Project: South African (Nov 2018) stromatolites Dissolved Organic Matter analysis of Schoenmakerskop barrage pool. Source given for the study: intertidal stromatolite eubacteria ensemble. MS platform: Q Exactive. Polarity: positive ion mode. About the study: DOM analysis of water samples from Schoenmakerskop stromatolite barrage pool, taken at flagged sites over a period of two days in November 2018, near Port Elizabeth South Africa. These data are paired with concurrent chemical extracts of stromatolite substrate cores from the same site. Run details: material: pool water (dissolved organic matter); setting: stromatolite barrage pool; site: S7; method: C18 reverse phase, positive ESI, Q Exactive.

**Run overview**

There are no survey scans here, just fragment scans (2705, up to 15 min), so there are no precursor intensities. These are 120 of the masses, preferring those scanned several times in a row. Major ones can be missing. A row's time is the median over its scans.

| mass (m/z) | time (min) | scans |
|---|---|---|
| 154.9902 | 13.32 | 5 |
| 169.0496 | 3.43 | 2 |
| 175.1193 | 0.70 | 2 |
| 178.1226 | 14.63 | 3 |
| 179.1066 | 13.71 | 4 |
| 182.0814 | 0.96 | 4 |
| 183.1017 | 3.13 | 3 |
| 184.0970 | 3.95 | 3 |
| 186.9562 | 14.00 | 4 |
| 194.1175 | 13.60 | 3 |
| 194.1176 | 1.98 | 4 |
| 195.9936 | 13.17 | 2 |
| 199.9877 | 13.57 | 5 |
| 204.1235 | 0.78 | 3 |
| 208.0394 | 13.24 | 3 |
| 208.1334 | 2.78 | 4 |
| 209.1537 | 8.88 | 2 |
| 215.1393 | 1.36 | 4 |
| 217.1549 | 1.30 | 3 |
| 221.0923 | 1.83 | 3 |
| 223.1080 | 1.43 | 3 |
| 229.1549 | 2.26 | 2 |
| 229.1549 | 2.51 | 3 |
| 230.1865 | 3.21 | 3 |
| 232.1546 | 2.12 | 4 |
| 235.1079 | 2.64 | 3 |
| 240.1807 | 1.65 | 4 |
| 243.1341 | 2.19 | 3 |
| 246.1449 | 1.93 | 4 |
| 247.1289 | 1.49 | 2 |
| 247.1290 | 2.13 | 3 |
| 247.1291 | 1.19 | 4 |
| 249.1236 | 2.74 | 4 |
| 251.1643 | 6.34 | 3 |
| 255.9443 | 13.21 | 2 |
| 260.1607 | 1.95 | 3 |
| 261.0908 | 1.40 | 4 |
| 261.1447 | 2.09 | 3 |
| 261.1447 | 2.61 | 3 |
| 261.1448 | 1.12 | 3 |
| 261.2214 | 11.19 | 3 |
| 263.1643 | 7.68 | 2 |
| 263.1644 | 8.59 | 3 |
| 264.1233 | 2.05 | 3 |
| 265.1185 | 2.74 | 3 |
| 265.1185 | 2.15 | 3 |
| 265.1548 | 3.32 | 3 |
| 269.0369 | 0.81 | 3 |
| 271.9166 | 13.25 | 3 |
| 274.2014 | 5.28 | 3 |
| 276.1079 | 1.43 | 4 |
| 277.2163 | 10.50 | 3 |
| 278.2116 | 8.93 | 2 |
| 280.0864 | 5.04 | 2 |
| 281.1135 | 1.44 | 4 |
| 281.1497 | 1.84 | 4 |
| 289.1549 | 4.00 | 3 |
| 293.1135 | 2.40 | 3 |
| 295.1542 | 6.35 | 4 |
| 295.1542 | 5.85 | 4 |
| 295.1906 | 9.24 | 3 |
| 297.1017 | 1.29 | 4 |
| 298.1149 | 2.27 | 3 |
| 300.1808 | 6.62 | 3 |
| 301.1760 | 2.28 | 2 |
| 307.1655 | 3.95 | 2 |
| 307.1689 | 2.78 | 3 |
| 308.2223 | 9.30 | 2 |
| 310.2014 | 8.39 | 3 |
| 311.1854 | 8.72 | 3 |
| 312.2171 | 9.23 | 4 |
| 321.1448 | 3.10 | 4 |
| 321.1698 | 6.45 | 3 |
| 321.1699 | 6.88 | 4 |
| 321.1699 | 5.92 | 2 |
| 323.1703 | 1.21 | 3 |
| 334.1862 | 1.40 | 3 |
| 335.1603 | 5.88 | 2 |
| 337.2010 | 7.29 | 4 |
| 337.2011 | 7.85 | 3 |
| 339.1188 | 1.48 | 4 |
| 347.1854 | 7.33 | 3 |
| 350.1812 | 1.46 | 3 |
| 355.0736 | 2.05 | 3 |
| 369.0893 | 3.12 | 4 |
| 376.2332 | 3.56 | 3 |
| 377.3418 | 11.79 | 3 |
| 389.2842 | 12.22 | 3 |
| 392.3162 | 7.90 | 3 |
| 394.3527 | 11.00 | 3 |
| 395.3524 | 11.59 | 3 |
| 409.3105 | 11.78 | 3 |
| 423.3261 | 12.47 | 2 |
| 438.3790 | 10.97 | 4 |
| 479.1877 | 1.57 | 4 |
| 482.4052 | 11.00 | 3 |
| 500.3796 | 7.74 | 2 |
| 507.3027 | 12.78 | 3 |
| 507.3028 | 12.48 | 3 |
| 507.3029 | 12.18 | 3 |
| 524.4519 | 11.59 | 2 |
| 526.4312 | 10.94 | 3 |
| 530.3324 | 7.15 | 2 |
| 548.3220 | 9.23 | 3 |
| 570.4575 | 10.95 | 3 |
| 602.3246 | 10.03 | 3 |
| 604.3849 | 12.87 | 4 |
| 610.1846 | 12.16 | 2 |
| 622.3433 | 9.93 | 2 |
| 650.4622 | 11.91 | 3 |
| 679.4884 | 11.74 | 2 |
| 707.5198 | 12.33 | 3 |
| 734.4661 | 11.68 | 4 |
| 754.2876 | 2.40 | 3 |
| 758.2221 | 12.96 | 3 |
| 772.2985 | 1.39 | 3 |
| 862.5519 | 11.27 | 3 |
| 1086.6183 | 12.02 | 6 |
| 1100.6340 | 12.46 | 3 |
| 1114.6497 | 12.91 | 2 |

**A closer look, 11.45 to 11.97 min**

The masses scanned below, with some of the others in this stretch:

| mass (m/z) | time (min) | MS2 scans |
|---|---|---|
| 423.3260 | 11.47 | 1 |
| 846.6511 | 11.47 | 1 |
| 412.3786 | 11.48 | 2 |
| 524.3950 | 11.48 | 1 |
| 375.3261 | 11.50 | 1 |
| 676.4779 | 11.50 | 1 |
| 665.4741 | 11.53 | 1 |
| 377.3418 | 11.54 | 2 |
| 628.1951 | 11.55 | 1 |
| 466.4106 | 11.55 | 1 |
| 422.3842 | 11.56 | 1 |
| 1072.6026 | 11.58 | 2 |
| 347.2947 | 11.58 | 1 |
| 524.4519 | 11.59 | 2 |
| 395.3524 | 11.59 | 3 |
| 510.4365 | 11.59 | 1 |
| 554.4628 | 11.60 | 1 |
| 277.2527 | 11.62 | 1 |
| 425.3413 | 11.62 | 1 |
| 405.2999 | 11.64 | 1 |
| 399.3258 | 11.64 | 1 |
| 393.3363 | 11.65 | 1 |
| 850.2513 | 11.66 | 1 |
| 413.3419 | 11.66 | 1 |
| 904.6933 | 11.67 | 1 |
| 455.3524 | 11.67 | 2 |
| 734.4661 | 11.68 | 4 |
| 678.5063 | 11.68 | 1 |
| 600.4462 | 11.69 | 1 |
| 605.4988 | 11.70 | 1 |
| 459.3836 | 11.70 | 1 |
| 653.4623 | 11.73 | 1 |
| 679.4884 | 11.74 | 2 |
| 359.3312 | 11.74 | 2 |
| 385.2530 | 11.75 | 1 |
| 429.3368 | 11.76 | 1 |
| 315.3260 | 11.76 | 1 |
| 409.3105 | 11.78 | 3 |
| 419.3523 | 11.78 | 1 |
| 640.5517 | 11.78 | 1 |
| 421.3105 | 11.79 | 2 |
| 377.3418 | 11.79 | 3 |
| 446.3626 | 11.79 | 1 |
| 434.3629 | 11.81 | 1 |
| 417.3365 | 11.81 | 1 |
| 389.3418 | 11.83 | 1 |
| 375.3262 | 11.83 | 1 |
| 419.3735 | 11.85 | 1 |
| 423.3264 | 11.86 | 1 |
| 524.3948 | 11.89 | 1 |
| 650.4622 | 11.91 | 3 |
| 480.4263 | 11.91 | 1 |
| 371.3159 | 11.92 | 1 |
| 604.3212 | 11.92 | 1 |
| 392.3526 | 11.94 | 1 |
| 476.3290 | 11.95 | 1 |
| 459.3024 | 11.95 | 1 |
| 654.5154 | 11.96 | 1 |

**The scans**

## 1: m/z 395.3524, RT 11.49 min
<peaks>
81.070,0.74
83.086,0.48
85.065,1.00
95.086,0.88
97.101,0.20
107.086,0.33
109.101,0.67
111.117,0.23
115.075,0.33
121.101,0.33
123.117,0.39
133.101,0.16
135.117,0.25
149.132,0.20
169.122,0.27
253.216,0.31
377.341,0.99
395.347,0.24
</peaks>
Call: Ion formula C25H47O3+; adduct and structure open.
Assigned peaks: 81.070 C6H9+ | 83.086 C6H11+ | 85.065 C5H9O+ | 95.086 C7H11+ | 97.101 C7H13+ | 107.086 C8H11+ | 109.101 C8H13+ | 111.117 C8H15+ | 115.075 C6H11O2+ | 123.117 C9H15+ | 135.117 C10H15+ | 149.132 C11H17+ | 169.122 C10H17O2+ | 253.216 C16H29O2+ | 377.341 C25H45O2+ (H2O lost)

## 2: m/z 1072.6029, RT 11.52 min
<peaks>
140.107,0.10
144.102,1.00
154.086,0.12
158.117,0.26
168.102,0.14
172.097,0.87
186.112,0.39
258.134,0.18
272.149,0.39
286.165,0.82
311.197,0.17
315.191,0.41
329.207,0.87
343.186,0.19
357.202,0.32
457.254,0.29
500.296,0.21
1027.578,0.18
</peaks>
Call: Likely formula C50H82N6O18 ([M+NH4]+, ion C50H86N7O18+).
Assigned peaks: 140.107 C8H14NO+ | 144.102 C7H14NO2+ | 154.086 C8H12NO2+ | 158.117 C8H16NO2+ | 168.102 C9H14NO2+ | 172.097 C8H14NO3+ | 186.112 C9H16NO3+ | 258.134 C12H20NO5+ | 272.149 C13H22NO5+ | 286.165 C14H24NO5+ | 311.197 C16H27N2O4+ | 315.191 C15H27N2O5+ | 329.207 C16H29N2O5+ | 343.186 C16H27N2O6+ | 1027.578 C49H83N6O17+ (CH3NO lost)

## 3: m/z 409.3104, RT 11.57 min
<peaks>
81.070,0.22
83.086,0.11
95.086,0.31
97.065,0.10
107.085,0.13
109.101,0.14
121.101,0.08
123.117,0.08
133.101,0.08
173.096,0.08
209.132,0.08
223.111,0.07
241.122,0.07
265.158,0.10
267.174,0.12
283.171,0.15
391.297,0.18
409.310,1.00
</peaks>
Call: Ion formula C28H41O2+; adduct and structure open.
Assigned peaks: 81.070 C6H9+ | 83.086 C6H11+ | 95.086 C7H11+ | 97.065 C6H9O+ | 107.085 C8H11+ | 109.101 C8H13+ | 123.117 C9H15+ | 173.096 C12H13O+ | 209.132 C16H17+ | 223.111 C16H15O+ | 241.122 C16H17O2+ | 265.158 C19H21O+ | 267.174 C19H23O+ | 409.310 C28H41O2+ precursor

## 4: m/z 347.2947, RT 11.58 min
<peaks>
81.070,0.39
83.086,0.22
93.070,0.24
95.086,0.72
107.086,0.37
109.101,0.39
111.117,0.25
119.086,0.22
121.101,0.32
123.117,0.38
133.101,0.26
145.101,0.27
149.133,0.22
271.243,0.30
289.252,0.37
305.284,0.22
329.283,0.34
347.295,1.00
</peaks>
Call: Ion formula C23H39O2+; adduct and structure open.
Assigned peaks: 81.070 C6H9+ | 83.086 C6H11+ | 93.070 C7H9+ | 95.086 C7H11+ | 107.086 C8H11+ | 109.101 C8H13+ | 111.117 C8H15+ | 119.086 C9H11+ | 123.117 C9H15+ | 149.133 C11H17+ | 289.252 C20H33O+ (C3H6O lost) | 305.284 C21H37O+ (C2H2O lost) | 329.283 C23H37O+ (H2O lost) | 347.295 C23H39O2+ precursor

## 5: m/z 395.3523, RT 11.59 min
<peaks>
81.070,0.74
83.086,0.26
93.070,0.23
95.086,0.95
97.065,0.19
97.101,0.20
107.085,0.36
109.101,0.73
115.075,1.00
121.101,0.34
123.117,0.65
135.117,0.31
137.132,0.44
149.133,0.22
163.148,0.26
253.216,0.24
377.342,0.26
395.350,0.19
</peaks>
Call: Best ion formula, uncertain: C25H47O3+.
Assigned peaks: 81.070 C6H9+ | 83.086 C6H11+ | 93.070 C7H9+ | 95.086 C7H11+ | 97.065 C6H9O+ | 97.101 C7H13+ | 107.085 C8H11+ | 109.101 C8H13+ | 115.075 C6H11O2+ | 123.117 C9H15+ | 135.117 C10H15+ | 137.132 C10H17+ | 149.133 C11H17+ | 163.148 C12H19+ | 253.216 C16H29O2+ | 377.342 C25H45O2+ (H2O lost) | 395.350 C25H47O3+ precursor

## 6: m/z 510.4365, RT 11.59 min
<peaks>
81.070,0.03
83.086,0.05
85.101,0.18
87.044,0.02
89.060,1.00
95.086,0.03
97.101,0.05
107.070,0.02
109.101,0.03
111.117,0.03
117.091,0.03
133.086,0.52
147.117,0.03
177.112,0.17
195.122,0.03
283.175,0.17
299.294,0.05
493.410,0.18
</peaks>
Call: Likely formula C27H56O7 ([M+NH4]+, ion C27H60NO7+).
Assigned peaks: 83.086 C6H11+ | 85.101 C6H13+ | 97.101 C7H13+ | 283.175 C12H27O7+ | 493.410 C27H57O7+ (NH3 lost)
Ranked candidates for C27H56O7 [M+NH4]+: CCCCCCCCCCCCCCCOCCOCCOCCOCCOCCOCCO (0.50) | none of these (0.50)

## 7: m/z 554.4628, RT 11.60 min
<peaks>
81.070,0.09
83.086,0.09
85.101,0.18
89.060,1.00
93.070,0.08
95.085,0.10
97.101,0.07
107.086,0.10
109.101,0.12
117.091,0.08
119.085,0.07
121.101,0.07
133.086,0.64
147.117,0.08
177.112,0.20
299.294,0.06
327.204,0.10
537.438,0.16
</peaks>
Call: Likely formula C29H60O8 ([M+NH4]+, ion C29H64NO8+).
Assigned peaks: 81.070 C6H9+ | 83.086 C6H11+ | 85.101 C6H13+ | 93.070 C7H9+ | 95.085 C7H11+ | 97.101 C7H13+ | 107.086 C8H11+ | 109.101 C8H13+ | 117.091 C6H13O2+ | 119.085 C9H11+ | 147.117 C11H15+ | 299.294 C19H39O2+ | 537.438 C29H61O8+ (NH3 lost)
Ranked candidates for C29H60O8 [M+NH4]+: CCCCCCCCCCCCCCCOCCOCCOCCOCCOCCOCCOCCO (0.48) | none of these (0.52)

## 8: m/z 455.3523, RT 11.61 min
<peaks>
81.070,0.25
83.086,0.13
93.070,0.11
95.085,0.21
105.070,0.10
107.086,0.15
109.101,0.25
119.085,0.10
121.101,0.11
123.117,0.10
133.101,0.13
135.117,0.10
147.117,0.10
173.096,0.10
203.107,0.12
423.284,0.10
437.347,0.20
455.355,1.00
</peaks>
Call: Level 3: C30H46O3 | [M+H]+ | CC(=CCCC(C)C1CCC2(C)C3=CCC4C(C)(C)C(=O)CCC4(C)C3CCC12C)C(=O)O or isomer.
Assigned peaks: 81.070 C6H9+ | 83.086 C6H11+ | 93.070 C7H9+ | 95.085 C7H11+ | 105.070 C8H9+ | 107.086 C8H11+ | 109.101 C8H13+ | 119.085 C9H11+ | 123.117 C9H15+ | 135.117 C10H15+ | 147.117 C11H15+ | 455.355 C30H47O3+ precursor

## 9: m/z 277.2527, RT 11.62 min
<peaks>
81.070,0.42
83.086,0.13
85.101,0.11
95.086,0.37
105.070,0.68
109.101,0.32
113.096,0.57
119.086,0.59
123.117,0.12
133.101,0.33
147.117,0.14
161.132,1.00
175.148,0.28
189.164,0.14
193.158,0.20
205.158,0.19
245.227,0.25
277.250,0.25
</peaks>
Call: Ion formula C19H33O+; adduct and structure open.
Assigned peaks: 81.070 C6H9+ | 83.086 C6H11+ | 85.101 C6H13+ | 95.086 C7H11+ | 105.070 C8H9+ | 109.101 C8H13+ | 113.096 C7H13O+ | 119.086 C9H11+ | 123.117 C9H15+ | 147.117 C11H15+ | 161.132 C12H17+ | 175.148 C13H19+ | 189.164 C14H21+ (C5H12O lost) | 193.158 C13H21O+ (C6H12 lost) | 205.158 C14H21O+ (C5H12 lost) | 245.227 C18H29+ (CH4O lost) | 277.250 C19H33O+ precursor

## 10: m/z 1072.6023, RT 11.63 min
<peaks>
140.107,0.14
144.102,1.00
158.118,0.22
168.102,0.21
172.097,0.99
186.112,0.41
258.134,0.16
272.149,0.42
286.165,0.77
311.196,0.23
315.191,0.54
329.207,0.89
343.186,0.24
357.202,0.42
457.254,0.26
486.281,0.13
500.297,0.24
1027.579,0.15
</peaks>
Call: Likely formula C50H82N6O18 ([M+NH4]+, ion C50H86N7O18+). Class: Peptidomimetics.
Assigned peaks: 140.107 C8H14NO+ | 144.102 C7H14NO2+ | 158.118 C8H16NO2+ | 168.102 C9H14NO2+ | 172.097 C8H14NO3+ | 186.112 C9H16NO3+ | 258.134 C12H20NO5+ | 272.149 C13H22NO5+ | 286.165 C14H24NO5+ | 311.196 C16H27N2O4+ | 315.191 C15H27N2O5+ | 329.207 C16H29N2O5+ | 357.202 C17H29N2O6+ | 1027.579 C49H83N6O17+ (CH3NO lost)

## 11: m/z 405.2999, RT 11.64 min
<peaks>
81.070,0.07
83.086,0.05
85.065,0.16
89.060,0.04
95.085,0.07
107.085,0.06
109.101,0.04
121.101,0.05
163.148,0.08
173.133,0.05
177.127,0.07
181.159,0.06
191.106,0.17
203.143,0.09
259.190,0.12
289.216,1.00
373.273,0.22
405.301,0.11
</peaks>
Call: Ion formula C25H41O4+; adduct and structure open.
Assigned peaks: 81.070 C6H9+ | 83.086 C6H11+ | 85.065 C5H9O+ | 95.085 C7H11+ | 107.085 C8H11+ | 109.101 C8H13+ | 163.148 C12H19+ | 173.133 C13H17+ | 177.127 C12H17O+ | 181.159 C12H21O+ | 191.106 C12H15O2+ | 203.143 C14H19O+ | 259.190 C14H27O4+ | 289.216 C19H29O2+ | 373.273 C24H37O3+ (CH4O lost) | 405.301 C25H41O4+ precursor

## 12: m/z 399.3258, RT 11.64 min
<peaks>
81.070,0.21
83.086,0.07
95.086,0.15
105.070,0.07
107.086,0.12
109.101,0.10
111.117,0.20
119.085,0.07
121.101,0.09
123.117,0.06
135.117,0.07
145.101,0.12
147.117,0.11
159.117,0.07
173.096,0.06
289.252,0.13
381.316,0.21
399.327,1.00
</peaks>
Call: Ion formula C27H43O2+; adduct and structure open.
Assigned peaks: 81.070 C6H9+ | 83.086 C6H11+ | 95.086 C7H11+ | 105.070 C8H9+ | 107.086 C8H11+ | 109.101 C8H13+ | 111.117 C8H15+ | 119.085 C9H11+ | 123.117 C9H15+ | 135.117 C10H15+ | 147.117 C11H15+ | 159.117 C12H15+ | 173.096 C12H13O+ | 289.252 C20H33O+ | 381.316 C27H41O+ (H2O lost) | 399.327 C27H43O2+ precursor

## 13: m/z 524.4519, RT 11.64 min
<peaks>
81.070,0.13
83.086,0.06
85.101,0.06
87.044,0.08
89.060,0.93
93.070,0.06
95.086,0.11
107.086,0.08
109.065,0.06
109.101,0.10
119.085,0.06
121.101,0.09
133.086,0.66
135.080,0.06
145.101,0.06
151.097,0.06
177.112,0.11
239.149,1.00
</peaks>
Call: Likely formula C28H58O7 ([M+NH4]+, ion C28H62NO7+).
Assigned peaks: 81.070 C6H9+ | 83.086 C6H11+ | 85.101 C6H13+ | 87.044 C4H7O2+ | 93.070 C7H9+ | 95.086 C7H11+ | 107.086 C8H11+ | 109.065 C7H9O+ | 109.101 C8H13+ | 119.085 C9H11+ | 135.080 C9H11O+ | 151.097 C6H15O4+ | 239.149 C10H23O6+
Ranked candidates for C28H58O7 [M+NH4]+: CCCCCCCCCCCCCCCCOCCOCCOCCOCCOCCOCCO (0.24) | CCCCCCCCCCCCCCCCC(O)COCCOCCOCCOCCOCCO (in silico) (0.03) | none of these (0.73)

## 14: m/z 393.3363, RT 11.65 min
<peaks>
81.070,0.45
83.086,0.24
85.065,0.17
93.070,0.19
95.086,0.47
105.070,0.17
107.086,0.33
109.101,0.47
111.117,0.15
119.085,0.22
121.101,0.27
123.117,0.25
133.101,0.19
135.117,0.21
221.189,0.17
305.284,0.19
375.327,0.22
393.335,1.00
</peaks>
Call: Ion formula C25H45O3+; adduct and structure open.
Assigned peaks: 81.070 C6H9+ | 83.086 C6H11+ | 85.065 C5H9O+ | 93.070 C7H9+ | 95.086 C7H11+ | 105.070 C8H9+ | 107.086 C8H11+ | 109.101 C8H13+ | 111.117 C8H15+ | 119.085 C9H11+ | 123.117 C9H15+ | 135.117 C10H15+ | 221.189 C15H25O+ | 305.284 C21H37O+ (C4H8O2 lost) | 393.335 C25H45O3+ precursor

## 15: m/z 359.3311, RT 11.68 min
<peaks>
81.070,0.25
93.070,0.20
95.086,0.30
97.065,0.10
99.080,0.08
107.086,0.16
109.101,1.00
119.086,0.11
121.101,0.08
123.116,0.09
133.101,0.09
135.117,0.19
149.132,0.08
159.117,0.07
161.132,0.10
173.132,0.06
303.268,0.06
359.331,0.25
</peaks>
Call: Ion formula C25H43O+; adduct and structure open.
Assigned peaks: 81.070 C6H9+ | 93.070 C7H9+ | 95.086 C7H11+ | 97.065 C6H9O+ | 99.080 C6H11O+ | 107.086 C8H11+ | 109.101 C8H13+ | 119.086 C9H11+ | 123.116 C9H15+ | 135.117 C10H15+ | 149.132 C11H17+ | 159.117 C12H15+ | 161.132 C12H17+ | 173.132 C13H17+ | 303.268 C21H35O+ (C4H8 lost) | 359.331 C25H43O+ precursor

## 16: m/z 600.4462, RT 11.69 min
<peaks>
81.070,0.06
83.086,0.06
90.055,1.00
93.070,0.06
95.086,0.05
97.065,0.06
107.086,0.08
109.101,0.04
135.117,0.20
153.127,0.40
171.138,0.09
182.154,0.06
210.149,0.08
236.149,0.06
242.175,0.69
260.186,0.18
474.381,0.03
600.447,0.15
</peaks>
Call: Tentative formulas, best first: C33H62NO8+ 0.50. Under C33H62NO8+: assigned ions: 260.186 C13H26NO4+, 242.175 C13H24NO3+, 236.149 C10H22NO5+, 210.149 C12H20NO2+, 182.154 C11H20NO+, 171.138 C10H19O2+, 153.127 C10H17O+, 135.117 C10H15+, 107.086 C8H11+, 97.065 C6H9O+, 95.086 C7H11+, 93.070 C7H9+, 83.086 C6H11+, 81.070 C6H9+. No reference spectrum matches.

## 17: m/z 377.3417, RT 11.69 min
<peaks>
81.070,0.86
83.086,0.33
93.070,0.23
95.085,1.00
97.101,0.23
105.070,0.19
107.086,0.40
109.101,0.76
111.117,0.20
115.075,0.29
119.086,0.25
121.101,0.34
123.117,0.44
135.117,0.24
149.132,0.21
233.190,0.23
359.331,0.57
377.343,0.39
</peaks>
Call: Ion formula C25H45O2+; adduct and structure open.
Assigned peaks: 81.070 C6H9+ | 83.086 C6H11+ | 93.070 C7H9+ | 95.085 C7H11+ | 97.101 C7H13+ | 105.070 C8H9+ | 107.086 C8H11+ | 109.101 C8H13+ | 111.117 C8H15+ | 115.075 C6H11O2+ | 119.086 C9H11+ | 123.117 C9H15+ | 135.117 C10H15+ | 149.132 C11H17+ | 233.190 C16H25O+ | 359.331 C25H43O+ (H2O lost) | 377.343 C25H45O2+ precursor

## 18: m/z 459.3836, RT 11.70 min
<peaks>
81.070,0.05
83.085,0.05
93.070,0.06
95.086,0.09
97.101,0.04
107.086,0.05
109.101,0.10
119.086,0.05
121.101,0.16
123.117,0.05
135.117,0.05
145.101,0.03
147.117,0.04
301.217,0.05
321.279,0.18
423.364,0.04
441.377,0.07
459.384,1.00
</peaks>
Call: Ion formula C30H51O3+; adduct and structure open.
Assigned peaks: 81.070 C6H9+ | 83.085 C6H11+ | 93.070 C7H9+ | 95.086 C7H11+ | 97.101 C7H13+ | 107.086 C8H11+ | 109.101 C8H13+ | 119.086 C9H11+ | 123.117 C9H15+ | 135.117 C10H15+ | 147.117 C11H15+ | 321.279 C21H37O2+ | 459.384 C30H51O3+ precursor

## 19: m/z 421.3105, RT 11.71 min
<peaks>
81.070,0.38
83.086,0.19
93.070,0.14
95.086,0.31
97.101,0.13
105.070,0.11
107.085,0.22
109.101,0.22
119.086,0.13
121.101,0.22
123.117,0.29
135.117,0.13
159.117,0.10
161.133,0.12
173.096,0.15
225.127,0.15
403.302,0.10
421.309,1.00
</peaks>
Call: Ion formula C29H41O2+; adduct and structure open.
Assigned peaks: 81.070 C6H9+ | 83.086 C6H11+ | 93.070 C7H9+ | 95.086 C7H11+ | 97.101 C7H13+ | 105.070 C8H9+ | 107.085 C8H11+ | 109.101 C8H13+ | 119.086 C9H11+ | 123.117 C9H15+ | 135.117 C10H15+ | 159.117 C12H15+ | 161.133 C12H17+ | 173.096 C12H13O+ | 225.127 C16H17O+ | 421.309 C29H41O2+ precursor

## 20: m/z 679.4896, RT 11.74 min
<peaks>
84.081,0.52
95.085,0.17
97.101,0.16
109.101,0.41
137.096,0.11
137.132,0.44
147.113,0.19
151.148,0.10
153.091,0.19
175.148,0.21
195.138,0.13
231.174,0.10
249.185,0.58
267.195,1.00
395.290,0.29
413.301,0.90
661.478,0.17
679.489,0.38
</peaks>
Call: Best ion formula, uncertain: C38H67N2O8+.
Assigned peaks: 84.081 C5H10N+ | 95.085 C7H11+ | 97.101 C7H13+ | 109.101 C8H13+ | 137.096 C9H13O+ | 137.132 C10H17+ | 147.113 C6H15N2O2+ | 151.148 C11H19+ | 153.091 C9H13O2+ | 175.148 C13H19+ | 195.138 C12H19O2+ | 231.174 C16H23O+ | 249.185 C16H25O2+ | 267.195 C16H27O3+ | 395.290 C22H39N2O4+ | 413.301 C22H41N2O5+ | 661.478 C38H65N2O7+ (H2O lost) | 679.489 C38H67N2O8+ precursor

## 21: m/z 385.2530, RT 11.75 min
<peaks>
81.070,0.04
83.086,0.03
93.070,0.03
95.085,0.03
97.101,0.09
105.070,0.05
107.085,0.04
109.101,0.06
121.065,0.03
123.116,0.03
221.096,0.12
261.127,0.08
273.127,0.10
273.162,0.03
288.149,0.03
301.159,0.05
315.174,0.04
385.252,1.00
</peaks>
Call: Tentative formulas, best first: C28H33O+ 0.67. Under C28H33O+: fragments: 315.174 C23H23O+, 301.159 C22H21O+, 273.127 C20H17O+, 261.127 C19H17O+, 221.096 C16H13O+, 123.116 C9H15+, 121.065 C8H9O+, 109.101 C8H13+, 107.085 C8H11+, 105.070 C8H9+, 97.101 C7H13+, 95.085 C7H11+, 93.070 C7H9+, 83.086 C6H11+, 81.070 C6H9+. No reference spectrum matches.

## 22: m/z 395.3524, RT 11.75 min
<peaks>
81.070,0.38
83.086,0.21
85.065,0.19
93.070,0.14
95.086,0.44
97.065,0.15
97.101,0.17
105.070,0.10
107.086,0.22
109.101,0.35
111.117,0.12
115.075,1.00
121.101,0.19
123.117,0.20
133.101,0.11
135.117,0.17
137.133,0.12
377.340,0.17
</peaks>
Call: Best ion formula, uncertain: C25H47O3+.
Assigned peaks: 81.070 C6H9+ | 83.086 C6H11+ | 85.065 C5H9O+ | 93.070 C7H9+ | 95.086 C7H11+ | 97.065 C6H9O+ | 97.101 C7H13+ | 105.070 C8H9+ | 107.086 C8H11+ | 109.101 C8H13+ | 111.117 C8H15+ | 115.075 C6H11O2+ | 123.117 C9H15+ | 135.117 C10H15+ | 137.133 C10H17+ | 377.340 C25H45O2+ (H2O lost)

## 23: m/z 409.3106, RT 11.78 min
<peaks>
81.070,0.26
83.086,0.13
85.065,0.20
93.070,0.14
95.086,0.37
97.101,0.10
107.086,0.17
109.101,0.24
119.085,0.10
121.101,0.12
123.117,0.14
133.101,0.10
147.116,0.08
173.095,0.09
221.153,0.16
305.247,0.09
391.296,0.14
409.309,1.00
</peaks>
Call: Ion formula C28H41O2+; adduct and structure open.
Assigned peaks: 81.070 C6H9+ | 83.086 C6H11+ | 85.065 C5H9O+ | 93.070 C7H9+ | 95.086 C7H11+ | 97.101 C7H13+ | 107.086 C8H11+ | 109.101 C8H13+ | 119.085 C9H11+ | 123.117 C9H15+ | 147.116 C11H15+ | 173.095 C12H13O+ | 221.153 C14H21O2+ | 305.247 C20H33O2+ | 409.309 C28H41O2+ precursor

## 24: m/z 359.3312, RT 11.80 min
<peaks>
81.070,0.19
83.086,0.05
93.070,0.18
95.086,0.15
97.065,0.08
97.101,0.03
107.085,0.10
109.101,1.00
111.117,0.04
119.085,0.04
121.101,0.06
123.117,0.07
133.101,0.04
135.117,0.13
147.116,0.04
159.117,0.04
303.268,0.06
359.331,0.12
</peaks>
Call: Ion formula C25H43O+; adduct and structure open.
Assigned peaks: 81.070 C6H9+ | 83.086 C6H11+ | 93.070 C7H9+ | 95.086 C7H11+ | 97.065 C6H9O+ | 107.085 C8H11+ | 109.101 C8H13+ | 123.117 C9H15+ | 135.117 C10H15+ | 303.268 C21H35O+ (C4H8 lost) | 359.331 C25H43O+ precursor

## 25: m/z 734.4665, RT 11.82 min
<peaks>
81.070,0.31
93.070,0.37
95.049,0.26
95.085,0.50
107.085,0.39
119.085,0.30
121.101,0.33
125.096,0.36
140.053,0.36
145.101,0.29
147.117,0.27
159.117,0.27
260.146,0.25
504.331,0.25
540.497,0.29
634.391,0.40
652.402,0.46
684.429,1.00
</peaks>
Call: Fragments with one fitting formula: 159.117 C12H15+, 147.117 C11H15+, 125.096 C8H13O+, 119.085 C9H11+, 107.085 C8H11+, 95.085 C7H11+, 95.049 C6H7O+, 93.070 C7H9+, 81.070 C6H9+. No formula scored well. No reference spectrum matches.

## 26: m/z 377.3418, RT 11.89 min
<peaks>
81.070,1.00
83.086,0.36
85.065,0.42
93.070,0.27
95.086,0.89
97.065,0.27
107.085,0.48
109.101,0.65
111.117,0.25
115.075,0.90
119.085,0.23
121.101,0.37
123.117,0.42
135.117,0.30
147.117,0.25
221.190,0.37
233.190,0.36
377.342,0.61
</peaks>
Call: Likely the lipid FA 25:3 (C25H44O2, [M+H]+).
Assigned peaks: 81.070 C6H9+ | 83.086 C6H11+ | 85.065 C5H9O+ | 93.070 C7H9+ | 95.086 C7H11+ | 97.065 C6H9O+ | 107.085 C8H11+ | 109.101 C8H13+ | 111.117 C8H15+ | 115.075 C6H11O2+ | 119.085 C9H11+ | 123.117 C9H15+ | 135.117 C10H15+ | 147.117 C11H15+ | 221.190 C15H25O+ | 233.190 C16H25O+ | 377.342 C25H45O2+ precursor

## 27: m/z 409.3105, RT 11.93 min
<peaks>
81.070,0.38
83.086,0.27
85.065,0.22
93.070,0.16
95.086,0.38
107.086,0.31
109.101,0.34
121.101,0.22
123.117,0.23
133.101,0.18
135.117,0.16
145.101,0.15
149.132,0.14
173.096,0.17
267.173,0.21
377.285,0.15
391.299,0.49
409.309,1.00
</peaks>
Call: Ion formula C28H41O2+; adduct and structure open. Class: Steroids and steroid derivatives.
Assigned peaks: 81.070 C6H9+ | 83.086 C6H11+ | 85.065 C5H9O+ | 93.070 C7H9+ | 95.086 C7H11+ | 107.086 C8H11+ | 109.101 C8H13+ | 123.117 C9H15+ | 135.117 C10H15+ | 149.132 C11H17+ | 173.096 C12H13O+ | 267.173 C19H23O+ | 377.285 C27H37O+ (CH4O lost) | 391.299 C28H39O+ (H2O lost) | 409.309 C28H41O2+ precursor

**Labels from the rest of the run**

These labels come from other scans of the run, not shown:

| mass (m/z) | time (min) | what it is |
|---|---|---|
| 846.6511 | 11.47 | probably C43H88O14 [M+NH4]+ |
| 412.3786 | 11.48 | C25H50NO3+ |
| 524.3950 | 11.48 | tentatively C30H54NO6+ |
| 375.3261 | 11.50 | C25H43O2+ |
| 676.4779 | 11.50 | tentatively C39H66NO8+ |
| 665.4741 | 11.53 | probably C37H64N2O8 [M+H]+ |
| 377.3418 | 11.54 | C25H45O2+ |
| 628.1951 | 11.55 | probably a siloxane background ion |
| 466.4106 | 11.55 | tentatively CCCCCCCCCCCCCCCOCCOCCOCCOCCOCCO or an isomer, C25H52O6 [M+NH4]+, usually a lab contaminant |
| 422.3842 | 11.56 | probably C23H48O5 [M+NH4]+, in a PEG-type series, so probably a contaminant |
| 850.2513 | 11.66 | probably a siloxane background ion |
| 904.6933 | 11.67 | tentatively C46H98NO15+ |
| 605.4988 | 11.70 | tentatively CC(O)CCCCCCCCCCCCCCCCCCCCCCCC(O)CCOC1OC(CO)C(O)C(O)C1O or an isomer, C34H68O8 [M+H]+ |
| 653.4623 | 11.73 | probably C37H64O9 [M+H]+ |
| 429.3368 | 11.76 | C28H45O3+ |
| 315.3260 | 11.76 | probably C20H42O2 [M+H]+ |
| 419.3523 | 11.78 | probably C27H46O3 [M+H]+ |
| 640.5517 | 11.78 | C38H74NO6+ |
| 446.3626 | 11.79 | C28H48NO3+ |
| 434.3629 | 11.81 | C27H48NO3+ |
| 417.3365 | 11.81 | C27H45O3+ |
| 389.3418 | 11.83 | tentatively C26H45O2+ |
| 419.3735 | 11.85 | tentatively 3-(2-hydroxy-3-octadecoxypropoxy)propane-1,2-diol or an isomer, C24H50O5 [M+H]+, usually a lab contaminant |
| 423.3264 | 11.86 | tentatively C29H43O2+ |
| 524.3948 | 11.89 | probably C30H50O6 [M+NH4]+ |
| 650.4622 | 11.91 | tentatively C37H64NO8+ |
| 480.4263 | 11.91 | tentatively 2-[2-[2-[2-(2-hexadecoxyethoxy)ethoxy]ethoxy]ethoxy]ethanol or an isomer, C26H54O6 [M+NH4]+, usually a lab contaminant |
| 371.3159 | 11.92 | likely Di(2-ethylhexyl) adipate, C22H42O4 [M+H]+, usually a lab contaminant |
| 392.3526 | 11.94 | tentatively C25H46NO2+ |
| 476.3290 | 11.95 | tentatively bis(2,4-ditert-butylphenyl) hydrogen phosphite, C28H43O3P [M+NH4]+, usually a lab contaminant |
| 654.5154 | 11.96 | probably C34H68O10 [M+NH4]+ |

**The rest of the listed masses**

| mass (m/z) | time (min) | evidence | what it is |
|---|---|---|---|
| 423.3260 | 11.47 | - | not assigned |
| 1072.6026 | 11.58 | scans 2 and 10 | probably C50H82N6O18 [M+NH4]+ |
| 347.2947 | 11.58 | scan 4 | C23H39O2+ |
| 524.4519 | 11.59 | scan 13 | probably C28H58O7 [M+NH4]+ |
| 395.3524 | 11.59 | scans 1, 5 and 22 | C25H47O3+ |
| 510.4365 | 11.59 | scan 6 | probably C27H56O7 [M+NH4]+, in a PEG-type series, so probably a contaminant |
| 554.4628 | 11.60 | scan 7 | probably C29H60O8 [M+NH4]+, in a PEG-type series, so probably a contaminant |
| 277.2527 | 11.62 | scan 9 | C19H33O+ |
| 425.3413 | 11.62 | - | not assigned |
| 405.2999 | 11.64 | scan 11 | C25H41O4+ |
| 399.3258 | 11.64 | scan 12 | C27H43O2+ |
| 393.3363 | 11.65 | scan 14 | C25H45O3+ |
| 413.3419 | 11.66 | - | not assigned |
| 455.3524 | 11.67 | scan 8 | tentatively CC(=CCCC(C)C1CCC2(C)C3=CCC4C(C)(C)C(=O)CCC4(C)C3CCC12C)C(=O)O or an isomer, C30H46O3 [M+H]+ |
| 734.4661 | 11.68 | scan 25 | not assigned |
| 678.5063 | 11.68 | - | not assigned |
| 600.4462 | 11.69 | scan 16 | not assigned |
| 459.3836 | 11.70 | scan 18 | C30H51O3+ |
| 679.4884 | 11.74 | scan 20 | tentatively C38H67N2O8+ |
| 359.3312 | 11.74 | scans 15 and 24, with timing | probably [M+H-H2O]+ of the molecule that gives 377.3418 (likely FA 25:3) |
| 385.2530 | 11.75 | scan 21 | not assigned |
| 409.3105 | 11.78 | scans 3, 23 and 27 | C28H41O2+ |
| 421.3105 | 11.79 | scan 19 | C29H41O2+ |
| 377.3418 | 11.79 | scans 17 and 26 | likely FA 25:3, C25H44O2 [M+H]+ |
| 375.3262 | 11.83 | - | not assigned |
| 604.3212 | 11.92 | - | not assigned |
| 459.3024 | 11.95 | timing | probably [M+H]+ of the molecule that gives 476.3290 (C28H43O3P), usually a lab contaminant |

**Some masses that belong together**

- At 11.79 min, 2 masses probably come from one molecule, likely FA 25:3 (C25H44O2): 377.3418 [M+H]+ and 359.3312 [M+H-H2O]+.
- At 11.95 min, 2 masses probably come from one molecule, tentatively bis(2,4-ditert-butylphenyl) hydrogen phosphite (C28H43O3P), usually a lab contaminant: 476.3290 [M+NH4]+ and 459.3024 [M+H]+.